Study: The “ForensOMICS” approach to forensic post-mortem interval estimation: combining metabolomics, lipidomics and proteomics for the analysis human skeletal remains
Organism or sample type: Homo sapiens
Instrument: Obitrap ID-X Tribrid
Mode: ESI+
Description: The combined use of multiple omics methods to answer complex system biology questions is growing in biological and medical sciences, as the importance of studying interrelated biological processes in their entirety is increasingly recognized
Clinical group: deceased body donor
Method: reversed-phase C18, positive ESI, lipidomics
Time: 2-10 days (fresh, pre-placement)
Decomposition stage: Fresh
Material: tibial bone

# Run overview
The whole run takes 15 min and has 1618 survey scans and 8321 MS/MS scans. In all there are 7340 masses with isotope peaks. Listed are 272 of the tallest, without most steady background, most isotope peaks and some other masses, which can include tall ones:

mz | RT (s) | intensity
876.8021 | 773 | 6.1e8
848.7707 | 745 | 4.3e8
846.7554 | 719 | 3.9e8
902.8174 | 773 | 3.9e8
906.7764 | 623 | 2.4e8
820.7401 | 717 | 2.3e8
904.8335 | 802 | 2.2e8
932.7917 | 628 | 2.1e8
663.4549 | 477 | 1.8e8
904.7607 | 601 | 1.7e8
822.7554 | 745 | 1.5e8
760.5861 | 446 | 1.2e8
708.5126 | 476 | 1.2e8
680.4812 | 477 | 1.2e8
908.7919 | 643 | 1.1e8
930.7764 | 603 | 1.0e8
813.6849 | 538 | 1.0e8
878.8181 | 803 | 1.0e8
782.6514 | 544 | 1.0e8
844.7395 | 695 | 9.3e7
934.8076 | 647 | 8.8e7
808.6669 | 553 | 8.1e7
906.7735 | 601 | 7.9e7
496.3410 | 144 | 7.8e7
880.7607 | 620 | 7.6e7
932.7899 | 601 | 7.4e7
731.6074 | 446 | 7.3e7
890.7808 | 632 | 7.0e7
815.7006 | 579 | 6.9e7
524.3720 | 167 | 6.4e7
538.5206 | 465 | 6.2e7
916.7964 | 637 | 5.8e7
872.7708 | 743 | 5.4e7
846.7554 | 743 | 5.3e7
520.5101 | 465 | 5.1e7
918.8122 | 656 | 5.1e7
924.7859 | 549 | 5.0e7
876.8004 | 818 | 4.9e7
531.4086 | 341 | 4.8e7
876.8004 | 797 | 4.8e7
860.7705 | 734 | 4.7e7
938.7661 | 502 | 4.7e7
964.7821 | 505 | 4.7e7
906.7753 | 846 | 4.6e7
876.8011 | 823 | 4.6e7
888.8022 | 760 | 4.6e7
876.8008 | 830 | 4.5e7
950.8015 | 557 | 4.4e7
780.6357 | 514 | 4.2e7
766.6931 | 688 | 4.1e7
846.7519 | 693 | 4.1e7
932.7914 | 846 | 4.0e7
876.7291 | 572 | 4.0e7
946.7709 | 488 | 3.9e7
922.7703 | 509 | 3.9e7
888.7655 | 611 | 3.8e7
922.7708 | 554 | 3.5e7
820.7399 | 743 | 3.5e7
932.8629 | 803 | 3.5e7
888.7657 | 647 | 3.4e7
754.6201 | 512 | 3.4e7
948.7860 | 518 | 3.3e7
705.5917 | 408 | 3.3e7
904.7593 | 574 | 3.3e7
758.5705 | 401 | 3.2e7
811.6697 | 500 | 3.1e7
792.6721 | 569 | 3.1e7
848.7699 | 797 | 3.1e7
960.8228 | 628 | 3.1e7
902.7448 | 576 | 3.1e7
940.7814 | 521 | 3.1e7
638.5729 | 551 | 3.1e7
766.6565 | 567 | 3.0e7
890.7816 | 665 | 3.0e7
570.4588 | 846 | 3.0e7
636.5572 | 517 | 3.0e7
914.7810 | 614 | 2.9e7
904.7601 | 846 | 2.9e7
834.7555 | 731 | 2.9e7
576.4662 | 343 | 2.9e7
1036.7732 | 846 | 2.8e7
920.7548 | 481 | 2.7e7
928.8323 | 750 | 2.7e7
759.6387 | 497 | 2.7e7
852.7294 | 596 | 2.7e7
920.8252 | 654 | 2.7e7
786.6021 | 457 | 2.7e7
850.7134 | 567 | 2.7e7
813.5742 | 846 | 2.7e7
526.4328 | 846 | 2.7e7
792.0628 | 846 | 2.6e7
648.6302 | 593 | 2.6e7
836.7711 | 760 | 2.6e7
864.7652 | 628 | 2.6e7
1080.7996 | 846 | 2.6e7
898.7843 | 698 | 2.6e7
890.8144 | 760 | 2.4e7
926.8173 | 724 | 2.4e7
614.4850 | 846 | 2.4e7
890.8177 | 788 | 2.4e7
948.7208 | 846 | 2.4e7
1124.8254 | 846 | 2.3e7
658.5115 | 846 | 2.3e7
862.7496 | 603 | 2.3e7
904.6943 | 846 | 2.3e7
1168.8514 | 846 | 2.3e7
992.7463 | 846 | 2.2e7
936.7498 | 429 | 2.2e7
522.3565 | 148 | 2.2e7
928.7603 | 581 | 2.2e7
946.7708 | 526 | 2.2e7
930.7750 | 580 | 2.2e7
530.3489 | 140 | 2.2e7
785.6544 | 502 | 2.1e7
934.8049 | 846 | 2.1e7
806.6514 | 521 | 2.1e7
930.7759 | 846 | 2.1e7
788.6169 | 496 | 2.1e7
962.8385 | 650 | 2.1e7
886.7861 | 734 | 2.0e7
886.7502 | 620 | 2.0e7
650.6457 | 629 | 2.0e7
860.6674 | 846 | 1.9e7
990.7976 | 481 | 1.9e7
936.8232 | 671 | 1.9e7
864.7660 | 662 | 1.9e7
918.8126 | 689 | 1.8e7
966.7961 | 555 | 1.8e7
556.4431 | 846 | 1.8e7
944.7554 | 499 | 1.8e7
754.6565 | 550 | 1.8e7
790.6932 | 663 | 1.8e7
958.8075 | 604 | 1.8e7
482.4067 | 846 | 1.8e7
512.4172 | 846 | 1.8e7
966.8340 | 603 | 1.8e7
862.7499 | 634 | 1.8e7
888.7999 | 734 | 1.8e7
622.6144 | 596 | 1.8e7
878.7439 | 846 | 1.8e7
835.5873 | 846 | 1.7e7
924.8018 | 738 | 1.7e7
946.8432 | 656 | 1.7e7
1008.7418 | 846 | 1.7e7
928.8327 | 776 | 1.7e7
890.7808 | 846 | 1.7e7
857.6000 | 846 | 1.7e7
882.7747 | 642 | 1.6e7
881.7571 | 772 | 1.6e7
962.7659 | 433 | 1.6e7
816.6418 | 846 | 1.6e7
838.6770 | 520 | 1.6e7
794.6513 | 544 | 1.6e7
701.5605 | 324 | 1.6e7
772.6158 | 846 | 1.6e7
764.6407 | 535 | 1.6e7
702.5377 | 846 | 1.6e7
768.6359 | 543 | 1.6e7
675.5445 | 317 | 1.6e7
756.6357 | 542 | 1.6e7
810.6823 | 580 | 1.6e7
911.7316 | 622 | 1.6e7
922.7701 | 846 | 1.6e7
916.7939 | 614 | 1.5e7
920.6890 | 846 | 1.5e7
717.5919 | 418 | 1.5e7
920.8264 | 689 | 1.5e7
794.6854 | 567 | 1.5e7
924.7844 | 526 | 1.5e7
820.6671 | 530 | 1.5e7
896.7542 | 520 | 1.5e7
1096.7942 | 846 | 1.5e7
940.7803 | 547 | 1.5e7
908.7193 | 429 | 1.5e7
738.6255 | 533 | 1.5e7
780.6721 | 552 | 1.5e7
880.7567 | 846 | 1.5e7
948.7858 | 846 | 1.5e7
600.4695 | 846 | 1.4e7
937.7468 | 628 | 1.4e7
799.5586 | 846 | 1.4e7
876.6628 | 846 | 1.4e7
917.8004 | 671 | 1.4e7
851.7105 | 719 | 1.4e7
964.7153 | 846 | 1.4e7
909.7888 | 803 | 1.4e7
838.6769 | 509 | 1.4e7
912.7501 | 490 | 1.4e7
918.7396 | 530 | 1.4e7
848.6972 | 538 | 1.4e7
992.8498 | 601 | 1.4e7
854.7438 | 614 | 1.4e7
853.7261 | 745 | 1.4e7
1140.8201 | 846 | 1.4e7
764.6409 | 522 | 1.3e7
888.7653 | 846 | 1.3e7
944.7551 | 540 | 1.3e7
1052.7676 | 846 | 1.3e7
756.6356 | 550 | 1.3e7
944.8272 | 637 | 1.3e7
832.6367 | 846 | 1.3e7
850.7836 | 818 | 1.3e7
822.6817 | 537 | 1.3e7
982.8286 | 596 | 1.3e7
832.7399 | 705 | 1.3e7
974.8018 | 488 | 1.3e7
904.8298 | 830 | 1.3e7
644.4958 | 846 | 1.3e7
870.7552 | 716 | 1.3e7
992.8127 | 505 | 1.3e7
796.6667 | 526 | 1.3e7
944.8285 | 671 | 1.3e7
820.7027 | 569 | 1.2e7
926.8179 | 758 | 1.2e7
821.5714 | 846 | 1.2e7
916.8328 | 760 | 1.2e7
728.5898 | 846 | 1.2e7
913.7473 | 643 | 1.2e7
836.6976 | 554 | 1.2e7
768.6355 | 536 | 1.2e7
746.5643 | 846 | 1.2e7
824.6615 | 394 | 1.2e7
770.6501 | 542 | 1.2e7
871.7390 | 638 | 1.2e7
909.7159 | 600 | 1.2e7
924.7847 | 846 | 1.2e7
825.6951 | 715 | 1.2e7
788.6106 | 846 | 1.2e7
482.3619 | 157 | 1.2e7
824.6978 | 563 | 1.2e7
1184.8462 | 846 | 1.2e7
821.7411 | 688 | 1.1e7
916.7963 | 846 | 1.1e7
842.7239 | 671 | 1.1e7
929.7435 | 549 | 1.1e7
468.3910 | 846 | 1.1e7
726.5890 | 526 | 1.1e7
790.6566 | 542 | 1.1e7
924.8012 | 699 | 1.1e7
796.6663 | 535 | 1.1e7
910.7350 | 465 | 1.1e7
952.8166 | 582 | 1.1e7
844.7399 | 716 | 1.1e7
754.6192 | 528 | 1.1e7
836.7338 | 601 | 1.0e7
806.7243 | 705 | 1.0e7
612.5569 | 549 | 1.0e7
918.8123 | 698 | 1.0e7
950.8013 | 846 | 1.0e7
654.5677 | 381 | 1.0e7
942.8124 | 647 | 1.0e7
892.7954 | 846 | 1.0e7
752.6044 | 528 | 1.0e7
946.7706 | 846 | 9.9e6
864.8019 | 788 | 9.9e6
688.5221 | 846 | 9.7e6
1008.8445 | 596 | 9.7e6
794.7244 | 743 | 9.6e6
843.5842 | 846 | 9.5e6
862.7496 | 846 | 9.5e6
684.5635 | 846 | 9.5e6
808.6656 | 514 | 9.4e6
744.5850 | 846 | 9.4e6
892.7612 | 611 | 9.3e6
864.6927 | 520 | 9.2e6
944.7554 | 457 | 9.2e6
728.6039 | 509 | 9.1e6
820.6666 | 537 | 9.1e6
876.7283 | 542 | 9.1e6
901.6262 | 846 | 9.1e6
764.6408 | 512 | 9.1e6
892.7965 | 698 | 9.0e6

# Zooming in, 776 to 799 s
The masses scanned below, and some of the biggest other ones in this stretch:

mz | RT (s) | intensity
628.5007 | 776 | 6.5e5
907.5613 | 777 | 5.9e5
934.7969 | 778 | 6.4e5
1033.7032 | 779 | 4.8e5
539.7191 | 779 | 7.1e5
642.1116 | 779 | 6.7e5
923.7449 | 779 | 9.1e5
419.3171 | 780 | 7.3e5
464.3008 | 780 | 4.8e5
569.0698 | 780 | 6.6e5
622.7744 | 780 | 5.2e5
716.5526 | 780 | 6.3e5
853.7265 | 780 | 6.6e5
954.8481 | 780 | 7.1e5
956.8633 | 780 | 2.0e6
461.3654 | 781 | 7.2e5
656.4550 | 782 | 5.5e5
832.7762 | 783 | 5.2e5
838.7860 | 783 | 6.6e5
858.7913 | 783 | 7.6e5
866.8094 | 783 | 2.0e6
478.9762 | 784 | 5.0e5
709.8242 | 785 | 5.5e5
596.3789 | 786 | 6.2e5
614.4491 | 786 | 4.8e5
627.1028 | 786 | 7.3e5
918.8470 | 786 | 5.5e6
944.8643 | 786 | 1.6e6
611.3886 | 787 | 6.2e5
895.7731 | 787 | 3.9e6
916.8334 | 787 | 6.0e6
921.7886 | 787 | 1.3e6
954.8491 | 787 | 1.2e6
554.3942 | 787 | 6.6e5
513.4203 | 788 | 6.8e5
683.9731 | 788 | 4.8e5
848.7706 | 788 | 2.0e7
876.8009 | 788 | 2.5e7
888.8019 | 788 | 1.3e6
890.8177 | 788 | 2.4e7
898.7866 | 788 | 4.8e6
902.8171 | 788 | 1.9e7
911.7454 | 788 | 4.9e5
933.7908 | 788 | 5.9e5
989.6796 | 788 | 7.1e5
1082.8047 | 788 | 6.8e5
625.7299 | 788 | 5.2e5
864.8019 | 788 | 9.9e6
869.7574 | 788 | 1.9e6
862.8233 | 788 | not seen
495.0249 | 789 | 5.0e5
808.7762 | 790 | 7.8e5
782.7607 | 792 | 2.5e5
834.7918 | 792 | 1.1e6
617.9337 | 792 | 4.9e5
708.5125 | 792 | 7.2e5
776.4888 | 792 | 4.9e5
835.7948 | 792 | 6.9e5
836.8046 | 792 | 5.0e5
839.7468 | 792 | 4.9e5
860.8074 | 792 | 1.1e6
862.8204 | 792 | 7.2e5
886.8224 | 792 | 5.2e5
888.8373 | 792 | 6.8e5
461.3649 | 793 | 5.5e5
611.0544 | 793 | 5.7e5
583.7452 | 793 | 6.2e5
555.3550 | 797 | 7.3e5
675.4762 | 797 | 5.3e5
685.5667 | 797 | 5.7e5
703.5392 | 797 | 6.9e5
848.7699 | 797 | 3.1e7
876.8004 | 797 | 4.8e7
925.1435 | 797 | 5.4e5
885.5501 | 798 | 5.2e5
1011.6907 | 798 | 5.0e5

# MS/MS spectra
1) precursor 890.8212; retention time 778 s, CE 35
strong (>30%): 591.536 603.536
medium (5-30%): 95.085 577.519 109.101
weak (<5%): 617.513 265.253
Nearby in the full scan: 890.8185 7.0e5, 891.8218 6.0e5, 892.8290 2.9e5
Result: triacylglycerol; TG 53:2; C56H104O6; [M+NH4]+. Only the total of carbons and double bonds is known.
Annotated peaks:
95.085: C7H11+
109.101: C8H13+
265.253: C18H33O+
577.519: C37H69O4+
591.536: C38H71O4+
603.536: C39H71O4+

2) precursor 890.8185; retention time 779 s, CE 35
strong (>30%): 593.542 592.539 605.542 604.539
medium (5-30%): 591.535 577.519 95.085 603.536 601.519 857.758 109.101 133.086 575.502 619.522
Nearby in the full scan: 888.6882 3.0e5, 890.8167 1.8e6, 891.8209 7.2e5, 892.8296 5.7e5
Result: [M+NH4]+ of TG 53:2, C56H104O6 (rule-based lipid annotation).
Annotated peaks:
95.085: C7H11+
109.101: C8H13+
575.502: C37H67O4+
577.519: C37H69O4+
591.535: C38H71O4+
603.536: C39H71O4+

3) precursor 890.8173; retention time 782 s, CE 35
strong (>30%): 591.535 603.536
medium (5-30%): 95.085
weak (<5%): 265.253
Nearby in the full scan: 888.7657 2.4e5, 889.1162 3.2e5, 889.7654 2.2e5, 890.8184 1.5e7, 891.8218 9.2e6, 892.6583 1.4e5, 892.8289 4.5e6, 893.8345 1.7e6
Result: Level 3: TG 53:2 | C56H104O6 | [M+NH4]+.
Annotated peaks:
95.085: C7H11+
265.253: C18H33O+
591.535: C38H71O4+
603.536: C39H71O4+

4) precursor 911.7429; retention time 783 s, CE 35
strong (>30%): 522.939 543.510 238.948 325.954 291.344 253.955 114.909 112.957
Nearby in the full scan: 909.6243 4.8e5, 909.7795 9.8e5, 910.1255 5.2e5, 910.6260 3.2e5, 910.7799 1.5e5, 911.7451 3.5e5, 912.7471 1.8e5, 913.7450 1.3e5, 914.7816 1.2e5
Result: Elutes with scan 1, and together they fit one molecule, C56H104O6, as [M+NH4]+ there and [M+K]+ here. So this ion is probably C56H104KO6+.

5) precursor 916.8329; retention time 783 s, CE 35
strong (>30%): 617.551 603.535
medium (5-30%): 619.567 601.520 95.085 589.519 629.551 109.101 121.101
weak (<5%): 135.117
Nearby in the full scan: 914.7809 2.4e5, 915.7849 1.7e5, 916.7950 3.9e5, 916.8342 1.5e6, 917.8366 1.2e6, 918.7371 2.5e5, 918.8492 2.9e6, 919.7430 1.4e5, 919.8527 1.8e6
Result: Lipid: TG 55:3 (C58H106O6, [M+NH4]+).
Annotated peaks:
95.085: C7H11+
109.101: C8H13+
589.519: C38H69O4+
601.520: C39H69O4+
603.535: C39H71O4+
617.551: C40H73O4+
619.567: C40H75O4+
629.551: C41H73O4+

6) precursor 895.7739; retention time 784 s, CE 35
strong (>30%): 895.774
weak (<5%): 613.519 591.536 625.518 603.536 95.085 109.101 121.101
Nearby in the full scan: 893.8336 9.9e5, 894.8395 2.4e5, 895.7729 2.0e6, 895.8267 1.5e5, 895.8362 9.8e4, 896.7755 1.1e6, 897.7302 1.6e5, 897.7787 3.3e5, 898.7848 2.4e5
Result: Elutes with scan 1, and the two masses fit one molecule, C56H104O6, as [M+NH4]+ there and [M+Na]+ here. So this ion is probably C56H104NaO6+.
Annotated peaks:
95.085: C7H11+
109.101: C8H13+
591.536: C38H71O4+
603.536: C39H71O4+
625.518: C39H70NaO4+
895.774: C56H104NaO6+ precursor

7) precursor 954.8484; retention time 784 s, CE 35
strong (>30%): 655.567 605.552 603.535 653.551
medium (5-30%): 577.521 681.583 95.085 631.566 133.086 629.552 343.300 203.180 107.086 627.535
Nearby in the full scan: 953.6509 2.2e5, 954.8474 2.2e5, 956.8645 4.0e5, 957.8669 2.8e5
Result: triacylglycerol; TG 58:5; C61H108O6; [M+NH4]+.
Annotated peaks:
95.085: C7H11+
107.086: C8H11+
203.180: C15H23+
343.300: C24H39O+
577.521: C37H69O4+
603.535: C39H71O4+
605.552: C39H73O4+
627.535: C41H71O4+
629.552: C41H73O4+
631.566: C41H75O4+
653.551: C43H73O4+
655.567: C43H75O4+
681.583: C45H77O4+

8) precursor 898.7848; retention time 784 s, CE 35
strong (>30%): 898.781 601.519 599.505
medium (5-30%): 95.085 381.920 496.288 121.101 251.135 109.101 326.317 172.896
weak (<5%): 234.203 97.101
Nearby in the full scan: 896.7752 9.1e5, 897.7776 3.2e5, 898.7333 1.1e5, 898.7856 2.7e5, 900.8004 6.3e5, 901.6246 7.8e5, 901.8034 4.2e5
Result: Ion formula C55H105NNaO6+; adduct and structure open. This ion alone may not settle the call. (p = 0.98).
Annotated peaks:
95.085: C7H11+
97.101: C7H13+
109.101: C8H13+
601.519: C39H69O4+
898.781: C55H105NNaO6+ precursor

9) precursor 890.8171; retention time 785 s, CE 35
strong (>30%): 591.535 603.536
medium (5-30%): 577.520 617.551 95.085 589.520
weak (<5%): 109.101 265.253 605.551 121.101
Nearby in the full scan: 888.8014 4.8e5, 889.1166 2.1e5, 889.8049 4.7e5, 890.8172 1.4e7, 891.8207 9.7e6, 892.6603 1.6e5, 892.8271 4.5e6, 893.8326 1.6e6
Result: Lipid: TG 53:2 (C56H104O6, [M+NH4]+).
Annotated peaks:
95.085: C7H11+
109.101: C8H13+
265.253: C18H33O+
577.520: C37H69O4+
589.520: C38H69O4+
591.535: C38H71O4+
603.536: C39H71O4+
605.551: C39H73O4+
617.551: C40H73O4+

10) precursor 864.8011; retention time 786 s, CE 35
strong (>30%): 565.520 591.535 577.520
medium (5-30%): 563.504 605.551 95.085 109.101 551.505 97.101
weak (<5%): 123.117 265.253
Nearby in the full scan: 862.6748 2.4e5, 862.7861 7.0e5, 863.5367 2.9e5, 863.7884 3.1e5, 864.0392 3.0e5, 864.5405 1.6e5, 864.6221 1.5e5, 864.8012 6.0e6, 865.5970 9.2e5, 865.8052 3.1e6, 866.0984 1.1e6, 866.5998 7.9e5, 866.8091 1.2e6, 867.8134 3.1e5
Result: triacylglycerol; TG 51:1; C54H102O6; [M+NH4]+. Sum composition; the individual chains are not resolved.
Annotated peaks:
95.085: C7H11+
97.101: C7H13+
109.101: C8H13+
123.117: C9H15+
265.253: C18H33O+
551.505: C35H67O4+
563.504: C36H67O4+
565.520: C36H69O4+
577.520: C37H69O4+
591.535: C38H71O4+
605.551: C39H73O4+

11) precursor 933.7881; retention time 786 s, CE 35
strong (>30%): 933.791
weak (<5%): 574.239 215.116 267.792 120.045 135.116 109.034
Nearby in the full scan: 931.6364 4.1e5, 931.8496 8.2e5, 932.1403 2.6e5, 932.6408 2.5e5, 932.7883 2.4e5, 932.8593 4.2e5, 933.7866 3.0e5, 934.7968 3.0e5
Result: Best ion formula, uncertain: C61H105O6+. A better scan would help confirm this.

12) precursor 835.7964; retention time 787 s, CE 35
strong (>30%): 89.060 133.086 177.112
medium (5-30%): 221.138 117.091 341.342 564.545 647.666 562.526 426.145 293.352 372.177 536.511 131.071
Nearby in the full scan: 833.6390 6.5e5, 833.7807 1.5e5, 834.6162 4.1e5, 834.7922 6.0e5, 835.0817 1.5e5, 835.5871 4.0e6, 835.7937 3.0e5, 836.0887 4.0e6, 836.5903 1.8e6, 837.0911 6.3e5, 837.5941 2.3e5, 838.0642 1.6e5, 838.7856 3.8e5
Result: Best ion formula, uncertain: C53H104NO5+. The spectrum may be mixed.

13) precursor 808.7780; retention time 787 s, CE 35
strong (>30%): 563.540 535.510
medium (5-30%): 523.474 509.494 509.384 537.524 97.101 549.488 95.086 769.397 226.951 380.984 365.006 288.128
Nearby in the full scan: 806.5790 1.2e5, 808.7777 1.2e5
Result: Likely formula C51H98O5 ([M+NH4]+, ion C51H102NO5+). A better scan would help confirm this. (p = 0.93).
Annotated peaks:
95.086: C7H11+
97.101: C7H13+
509.494: C33H65O3+
523.474: C33H63O4+
535.510: C35H67O3+
537.524: C35H69O3+
563.540: C37H71O3+

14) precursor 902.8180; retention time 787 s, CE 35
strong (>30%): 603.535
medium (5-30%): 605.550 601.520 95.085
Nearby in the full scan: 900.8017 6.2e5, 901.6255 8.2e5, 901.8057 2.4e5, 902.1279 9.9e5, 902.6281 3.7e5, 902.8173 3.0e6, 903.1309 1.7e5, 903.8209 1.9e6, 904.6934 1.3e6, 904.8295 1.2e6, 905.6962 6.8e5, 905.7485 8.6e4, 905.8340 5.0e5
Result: Lipid: TG 54:3 (C57H104O6, [M+NH4]+).
Annotated peaks:
95.085: C7H11+
601.520: C39H69O4+
603.535: C39H71O4+
605.550: C39H73O4+

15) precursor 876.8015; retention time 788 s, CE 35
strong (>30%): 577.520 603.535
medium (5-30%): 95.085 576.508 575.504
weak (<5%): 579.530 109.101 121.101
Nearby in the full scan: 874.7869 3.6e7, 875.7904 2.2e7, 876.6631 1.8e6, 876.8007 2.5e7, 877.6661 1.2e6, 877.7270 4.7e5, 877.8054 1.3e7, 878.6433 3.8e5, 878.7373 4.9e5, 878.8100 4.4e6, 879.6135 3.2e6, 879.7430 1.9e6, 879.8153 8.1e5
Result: triacylglycerol; TG 52:2; C55H102O6; [M+NH4]+.
Annotated peaks:
95.085: C7H11+
109.101: C8H13+
575.504: C37H67O4+
577.520: C37H69O4+
603.535: C39H71O4+

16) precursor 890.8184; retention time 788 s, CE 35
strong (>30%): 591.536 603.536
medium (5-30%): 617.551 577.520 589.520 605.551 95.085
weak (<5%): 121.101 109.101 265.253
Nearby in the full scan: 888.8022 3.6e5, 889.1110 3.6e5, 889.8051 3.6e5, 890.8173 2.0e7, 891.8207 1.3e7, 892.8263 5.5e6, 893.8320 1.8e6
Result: Level 3: TG 53:2 | C56H104O6 | [M+NH4]+. Sum composition; the individual chains are not resolved.
Annotated peaks:
95.085: C7H11+
109.101: C8H13+
265.253: C18H33O+
577.520: C37H69O4+
589.520: C38H69O4+
591.536: C38H71O4+
603.536: C39H71O4+
605.551: C39H73O4+
617.551: C40H73O4+

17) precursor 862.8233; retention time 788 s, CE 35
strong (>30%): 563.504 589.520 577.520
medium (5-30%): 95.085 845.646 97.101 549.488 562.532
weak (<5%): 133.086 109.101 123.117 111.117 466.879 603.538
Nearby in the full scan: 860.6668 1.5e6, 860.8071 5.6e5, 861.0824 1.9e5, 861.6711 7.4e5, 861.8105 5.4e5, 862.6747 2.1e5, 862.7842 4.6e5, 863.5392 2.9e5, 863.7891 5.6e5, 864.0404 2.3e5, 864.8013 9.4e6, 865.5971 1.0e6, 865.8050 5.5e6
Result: Best ion formula, uncertain: C55H108NO5+.
Annotated peaks:
95.085: C7H11+
97.101: C7H13+
109.101: C8H13+
111.117: C8H15+
123.117: C9H15+
549.488: C35H65O4+
563.504: C36H67O4+
577.520: C37H69O4+

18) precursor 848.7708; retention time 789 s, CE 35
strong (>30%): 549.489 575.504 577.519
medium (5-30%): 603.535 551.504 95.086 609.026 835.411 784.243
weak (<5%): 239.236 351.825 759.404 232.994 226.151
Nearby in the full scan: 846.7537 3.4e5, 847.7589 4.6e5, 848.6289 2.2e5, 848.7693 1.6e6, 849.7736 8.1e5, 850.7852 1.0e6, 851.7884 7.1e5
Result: Level 3: TG 50:2 | C53H98O6 | [M+NH4]+.
Annotated peaks:
95.086: C7H11+
239.236: C16H31O+
549.489: C35H65O4+
551.504: C35H67O4+
575.504: C37H67O4+
577.519: C37H69O4+
603.535: C39H71O4+

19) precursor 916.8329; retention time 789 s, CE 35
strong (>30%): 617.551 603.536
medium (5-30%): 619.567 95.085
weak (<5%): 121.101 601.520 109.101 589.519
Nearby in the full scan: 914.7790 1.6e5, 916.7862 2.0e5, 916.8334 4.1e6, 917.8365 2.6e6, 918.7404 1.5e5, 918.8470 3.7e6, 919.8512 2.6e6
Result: Lipid: TG 55:3 (C58H106O6, [M+NH4]+).
Annotated peaks:
95.085: C7H11+
109.101: C8H13+
589.519: C38H69O4+
601.520: C39H69O4+
603.536: C39H71O4+
617.551: C40H73O4+
619.567: C40H75O4+

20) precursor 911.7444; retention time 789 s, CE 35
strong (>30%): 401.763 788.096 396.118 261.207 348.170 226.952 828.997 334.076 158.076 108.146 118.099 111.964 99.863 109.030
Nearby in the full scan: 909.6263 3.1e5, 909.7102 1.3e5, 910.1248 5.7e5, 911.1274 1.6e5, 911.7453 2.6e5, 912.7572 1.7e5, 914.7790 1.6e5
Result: Comes out with scan 1, and the two masses fit one molecule, C56H104O6, as [M+NH4]+ there and [M+K]+ here. So this ion is probably C56H104KO6+.

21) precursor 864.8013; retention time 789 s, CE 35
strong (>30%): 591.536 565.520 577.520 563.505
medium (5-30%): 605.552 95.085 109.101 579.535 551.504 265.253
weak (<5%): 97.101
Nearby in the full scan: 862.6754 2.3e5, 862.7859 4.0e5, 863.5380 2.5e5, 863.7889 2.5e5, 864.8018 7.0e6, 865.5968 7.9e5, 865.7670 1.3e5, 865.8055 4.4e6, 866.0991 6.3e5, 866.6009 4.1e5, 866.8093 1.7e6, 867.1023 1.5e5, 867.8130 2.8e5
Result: triacylglycerol; TG 51:1; C54H102O6; [M+NH4]+.
Annotated peaks:
95.085: C7H11+
97.101: C7H13+
109.101: C8H13+
265.253: C18H33O+
551.504: C35H67O4+
563.505: C36H67O4+
565.520: C36H69O4+
577.520: C37H69O4+
579.535: C37H71O4+
591.536: C38H71O4+
605.552: C39H73O4+

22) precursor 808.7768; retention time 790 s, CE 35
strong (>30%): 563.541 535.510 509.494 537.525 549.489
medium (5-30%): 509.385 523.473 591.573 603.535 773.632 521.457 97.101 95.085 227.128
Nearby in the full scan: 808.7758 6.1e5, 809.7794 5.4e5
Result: Likely formula C51H98O5 ([M+NH4]+, ion C51H102NO5+). (p = 0.95). Likely class: Glycerolipids.
Annotated peaks:
95.085: C7H11+
97.101: C7H13+
227.128: C12H19O4+
509.494: C33H65O3+
523.473: C33H63O4+
535.510: C35H67O3+
537.525: C35H69O3+
563.541: C37H71O3+
591.573: C39H75O3+

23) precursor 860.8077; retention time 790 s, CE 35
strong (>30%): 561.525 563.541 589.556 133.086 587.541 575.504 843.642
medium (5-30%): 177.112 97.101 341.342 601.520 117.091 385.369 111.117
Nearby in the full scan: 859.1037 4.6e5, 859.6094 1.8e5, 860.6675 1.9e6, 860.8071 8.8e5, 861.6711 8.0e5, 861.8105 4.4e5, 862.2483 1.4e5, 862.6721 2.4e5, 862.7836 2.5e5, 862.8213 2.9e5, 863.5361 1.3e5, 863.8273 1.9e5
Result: Best ion formula, uncertain: C55H106NO5+.
Annotated peaks:
97.101: C7H13+
111.117: C8H15+
117.091: C6H13O2+
341.342: C22H45O2+
385.369: C27H47N+•
561.525: C37H69O3+
563.541: C37H71O3+
575.504: C37H67O4+
587.541: C39H71O3+
589.556: C39H73O3+

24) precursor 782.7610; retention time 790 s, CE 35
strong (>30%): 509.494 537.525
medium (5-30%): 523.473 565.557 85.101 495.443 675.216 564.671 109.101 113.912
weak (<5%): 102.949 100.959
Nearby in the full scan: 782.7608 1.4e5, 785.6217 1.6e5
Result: Likely formula C49H96O5 ([M+NH4]+, ion C49H100NO5+). (p = 0.96). Likely class: Glycerolipids.
Annotated peaks:
85.101: C6H13+
109.101: C8H13+
509.494: C33H65O3+
537.525: C35H69O3+
565.557: C37H73O3+

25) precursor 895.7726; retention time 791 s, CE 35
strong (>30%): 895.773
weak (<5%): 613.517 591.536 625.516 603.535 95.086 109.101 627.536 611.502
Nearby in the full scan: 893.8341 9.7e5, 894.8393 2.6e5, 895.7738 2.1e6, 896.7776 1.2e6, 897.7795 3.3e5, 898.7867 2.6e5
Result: This mass peaks at the same time as that of scan 1, and the two masses fit one molecule, C56H104O6, as [M+NH4]+ there and [M+Na]+ here. So this ion is probably C56H104NaO6+.
Annotated peaks:
95.086: C7H11+
109.101: C8H13+
591.536: C38H71O4+
603.535: C39H71O4+
611.502: C38H68NaO4+
625.516: C39H70NaO4+
627.536: C41H71O4+
895.773: C56H104NaO6+ precursor

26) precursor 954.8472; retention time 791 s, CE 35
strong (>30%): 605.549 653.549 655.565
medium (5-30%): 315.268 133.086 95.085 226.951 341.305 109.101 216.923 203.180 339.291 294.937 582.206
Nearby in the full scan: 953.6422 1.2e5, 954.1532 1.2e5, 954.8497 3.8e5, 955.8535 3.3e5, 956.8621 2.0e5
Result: Lipid: TG 58:5 (C61H108O6, [M+NH4]+).
Annotated peaks:
95.085: C7H11+
109.101: C8H13+
203.180: C15H23+
315.268: C22H35O+
339.291: C21H39O3+
341.305: C21H41O3+
605.549: C39H73O4+
653.549: C43H73O4+
655.565: C43H75O4+

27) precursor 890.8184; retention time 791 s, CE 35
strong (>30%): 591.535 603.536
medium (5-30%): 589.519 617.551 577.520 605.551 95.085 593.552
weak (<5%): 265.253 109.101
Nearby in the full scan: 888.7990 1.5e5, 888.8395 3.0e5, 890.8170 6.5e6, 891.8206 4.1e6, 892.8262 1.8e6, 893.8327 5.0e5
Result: triacylglycerol; TG 53:2; C56H104O6; [M+NH4]+.
Annotated peaks:
95.085: C7H11+
109.101: C8H13+
265.253: C18H33O+
577.520: C37H69O4+
589.519: C38H69O4+
591.535: C38H71O4+
593.552: C38H73O4+
603.536: C39H71O4+
605.551: C39H73O4+
617.551: C40H73O4+

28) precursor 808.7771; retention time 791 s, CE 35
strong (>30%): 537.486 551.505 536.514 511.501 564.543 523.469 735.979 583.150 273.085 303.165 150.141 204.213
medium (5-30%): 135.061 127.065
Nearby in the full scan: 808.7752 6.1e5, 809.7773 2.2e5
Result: Likely formula C51H98O5 ([M+NH4]+, ion C51H102NO5+).

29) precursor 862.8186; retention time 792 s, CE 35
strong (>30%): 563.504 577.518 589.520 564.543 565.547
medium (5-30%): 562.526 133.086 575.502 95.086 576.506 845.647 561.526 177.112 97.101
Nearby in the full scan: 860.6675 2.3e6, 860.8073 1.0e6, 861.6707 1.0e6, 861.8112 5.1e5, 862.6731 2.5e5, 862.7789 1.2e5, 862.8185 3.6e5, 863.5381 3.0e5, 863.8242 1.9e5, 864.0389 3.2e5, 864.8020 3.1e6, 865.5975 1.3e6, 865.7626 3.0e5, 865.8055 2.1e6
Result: Low-mass fragments fit 97.101 C7H13+, 95.086 C7H11+. The spectrum may be mixed.

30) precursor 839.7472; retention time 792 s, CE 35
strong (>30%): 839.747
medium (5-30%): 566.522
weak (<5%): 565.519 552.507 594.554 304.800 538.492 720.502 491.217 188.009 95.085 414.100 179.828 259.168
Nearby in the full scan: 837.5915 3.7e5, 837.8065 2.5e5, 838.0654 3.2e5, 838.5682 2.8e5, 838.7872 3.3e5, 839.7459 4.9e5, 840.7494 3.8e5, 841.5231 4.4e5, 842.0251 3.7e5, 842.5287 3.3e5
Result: Ion formula C53H100NaO5+; adduct and structure open. This ion alone may not settle the call.

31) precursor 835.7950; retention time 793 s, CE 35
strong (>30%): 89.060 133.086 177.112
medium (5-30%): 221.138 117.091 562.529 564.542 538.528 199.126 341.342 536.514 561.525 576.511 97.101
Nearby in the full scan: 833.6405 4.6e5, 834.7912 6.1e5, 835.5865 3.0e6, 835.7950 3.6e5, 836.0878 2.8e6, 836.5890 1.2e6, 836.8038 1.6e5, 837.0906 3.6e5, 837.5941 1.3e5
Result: Best ion formula, uncertain: C53H104NO5+. The spectrum may be mixed.

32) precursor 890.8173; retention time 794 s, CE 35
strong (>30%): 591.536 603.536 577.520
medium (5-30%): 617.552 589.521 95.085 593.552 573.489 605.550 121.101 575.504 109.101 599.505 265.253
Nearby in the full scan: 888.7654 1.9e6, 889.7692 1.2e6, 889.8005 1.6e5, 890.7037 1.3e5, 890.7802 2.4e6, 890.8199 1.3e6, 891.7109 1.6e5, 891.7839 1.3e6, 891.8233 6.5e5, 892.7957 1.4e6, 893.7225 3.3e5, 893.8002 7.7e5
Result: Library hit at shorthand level: TG 53:2 | C56H104O6 | [M+NH4]+. (triacylglycerol).
Annotated peaks:
95.085: C7H11+
109.101: C8H13+
265.253: C18H33O+
575.504: C37H67O4+
577.520: C37H69O4+
589.521: C38H69O4+
591.536: C38H71O4+
593.552: C38H73O4+
603.536: C39H71O4+
605.550: C39H73O4+
617.552: C40H73O4+

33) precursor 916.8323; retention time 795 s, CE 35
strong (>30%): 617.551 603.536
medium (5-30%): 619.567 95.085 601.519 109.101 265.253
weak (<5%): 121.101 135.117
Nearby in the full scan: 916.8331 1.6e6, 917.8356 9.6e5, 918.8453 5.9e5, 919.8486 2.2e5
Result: Level 3: TG 55:3 | C58H106O6 | [M+NH4]+.
Annotated peaks:
95.085: C7H11+
109.101: C8H13+
265.253: C18H33O+
601.519: C39H69O4+
603.536: C39H71O4+
617.551: C40H73O4+
619.567: C40H75O4+

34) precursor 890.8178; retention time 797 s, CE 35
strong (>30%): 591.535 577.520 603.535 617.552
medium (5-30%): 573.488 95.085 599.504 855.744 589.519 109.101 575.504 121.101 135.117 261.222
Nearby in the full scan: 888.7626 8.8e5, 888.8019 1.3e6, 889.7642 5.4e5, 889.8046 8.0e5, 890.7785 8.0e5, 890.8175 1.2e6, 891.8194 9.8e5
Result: Level 3: TG 53:2 | C56H104O6 | [M+NH4]+.
Annotated peaks:
95.085: C7H11+
109.101: C8H13+
261.222: C18H29O+
575.504: C37H67O4+
577.520: C37H69O4+
589.519: C38H69O4+
591.535: C38H71O4+
603.535: C39H71O4+
617.552: C40H73O4+

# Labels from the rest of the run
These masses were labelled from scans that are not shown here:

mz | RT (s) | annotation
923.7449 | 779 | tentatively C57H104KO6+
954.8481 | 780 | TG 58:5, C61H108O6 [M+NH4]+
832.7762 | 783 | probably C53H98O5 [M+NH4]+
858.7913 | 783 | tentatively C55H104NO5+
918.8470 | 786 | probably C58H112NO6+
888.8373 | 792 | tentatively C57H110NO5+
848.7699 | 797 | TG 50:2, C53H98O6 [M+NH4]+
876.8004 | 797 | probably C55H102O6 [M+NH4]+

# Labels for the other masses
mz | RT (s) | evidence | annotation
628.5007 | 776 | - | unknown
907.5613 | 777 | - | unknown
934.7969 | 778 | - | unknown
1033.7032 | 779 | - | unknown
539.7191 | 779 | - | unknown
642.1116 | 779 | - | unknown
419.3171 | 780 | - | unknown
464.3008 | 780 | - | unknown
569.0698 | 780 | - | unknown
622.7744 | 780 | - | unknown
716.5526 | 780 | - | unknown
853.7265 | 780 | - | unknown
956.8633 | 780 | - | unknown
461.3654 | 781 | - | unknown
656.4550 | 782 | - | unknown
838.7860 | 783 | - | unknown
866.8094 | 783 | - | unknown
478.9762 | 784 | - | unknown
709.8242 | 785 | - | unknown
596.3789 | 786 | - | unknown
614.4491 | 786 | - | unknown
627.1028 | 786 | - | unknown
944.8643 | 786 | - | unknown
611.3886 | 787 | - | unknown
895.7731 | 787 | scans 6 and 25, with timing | probably [M+Na]+ of the molecule that gives 890.8177 (TG 53:2)
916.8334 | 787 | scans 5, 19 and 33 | TG 55:3, C58H106O6 [M+NH4]+
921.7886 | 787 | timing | probably [M+Na]+ of the molecule that gives 916.8334 (TG 55:3)
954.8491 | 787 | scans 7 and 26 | TG 58:5, C61H108O6 [M+NH4]+
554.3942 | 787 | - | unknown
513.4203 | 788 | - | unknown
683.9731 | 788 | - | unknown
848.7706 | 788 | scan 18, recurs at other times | TG 50:2, C53H98O6 [M+NH4]+ (perhaps background, or a peak's tail)
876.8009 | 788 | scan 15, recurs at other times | TG 52:2, C55H102O6 [M+NH4]+ (perhaps background, or a peak's tail)
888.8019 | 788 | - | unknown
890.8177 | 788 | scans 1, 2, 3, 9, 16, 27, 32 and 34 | TG 53:2, C56H104O6 [M+NH4]+
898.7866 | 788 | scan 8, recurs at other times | probably C55H105NNaO6+ (perhaps background, or a peak's tail)
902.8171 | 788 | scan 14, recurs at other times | TG 54:3, C57H104O6 [M+NH4]+ (perhaps background, or a peak's tail)
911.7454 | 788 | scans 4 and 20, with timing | probably [M+K]+ of the molecule that gives 890.8177 (TG 53:2)
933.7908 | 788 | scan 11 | tentatively C61H105O6+
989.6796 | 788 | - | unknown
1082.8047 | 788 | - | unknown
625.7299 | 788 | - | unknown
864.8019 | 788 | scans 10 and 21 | TG 51:1, C54H102O6 [M+NH4]+
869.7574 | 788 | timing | probably [M+Na]+ of the molecule that gives 864.8019 (TG 51:1)
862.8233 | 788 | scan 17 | tentatively C55H108NO5+ (not in the survey scan, so doubtful)
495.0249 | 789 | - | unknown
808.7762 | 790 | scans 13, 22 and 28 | probably C51H98O5 [M+NH4]+
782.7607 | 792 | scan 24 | probably C49H96O5 [M+NH4]+
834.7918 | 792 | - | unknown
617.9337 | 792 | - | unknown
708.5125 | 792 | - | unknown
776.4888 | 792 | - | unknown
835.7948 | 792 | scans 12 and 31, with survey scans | probably an isotope peak of 834.7918
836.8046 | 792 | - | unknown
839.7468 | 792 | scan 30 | probably C53H100NaO5+
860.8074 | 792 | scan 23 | tentatively C55H106NO5+
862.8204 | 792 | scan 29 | unknown
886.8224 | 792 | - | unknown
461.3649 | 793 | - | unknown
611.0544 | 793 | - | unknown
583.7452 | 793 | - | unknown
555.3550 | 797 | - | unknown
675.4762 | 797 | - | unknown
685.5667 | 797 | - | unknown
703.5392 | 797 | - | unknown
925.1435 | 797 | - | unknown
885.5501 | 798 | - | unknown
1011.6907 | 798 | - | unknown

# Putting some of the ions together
- At 787 s, 2 masses probably come from one molecule, TG 55:3 (C58H106O6): 916.8334 [M+NH4]+ and 921.7886 [M+Na]+.
- At 788 s, 3 masses probably come from one molecule, TG 53:2 (C56H104O6): 890.8177 [M+NH4]+, 895.7731 [M+Na]+ and 911.7454 [M+K]+.
- At 788 s, 2 masses probably come from one molecule, TG 51:1 (C54H102O6): 864.8019 [M+NH4]+ and 869.7574 [M+Na]+.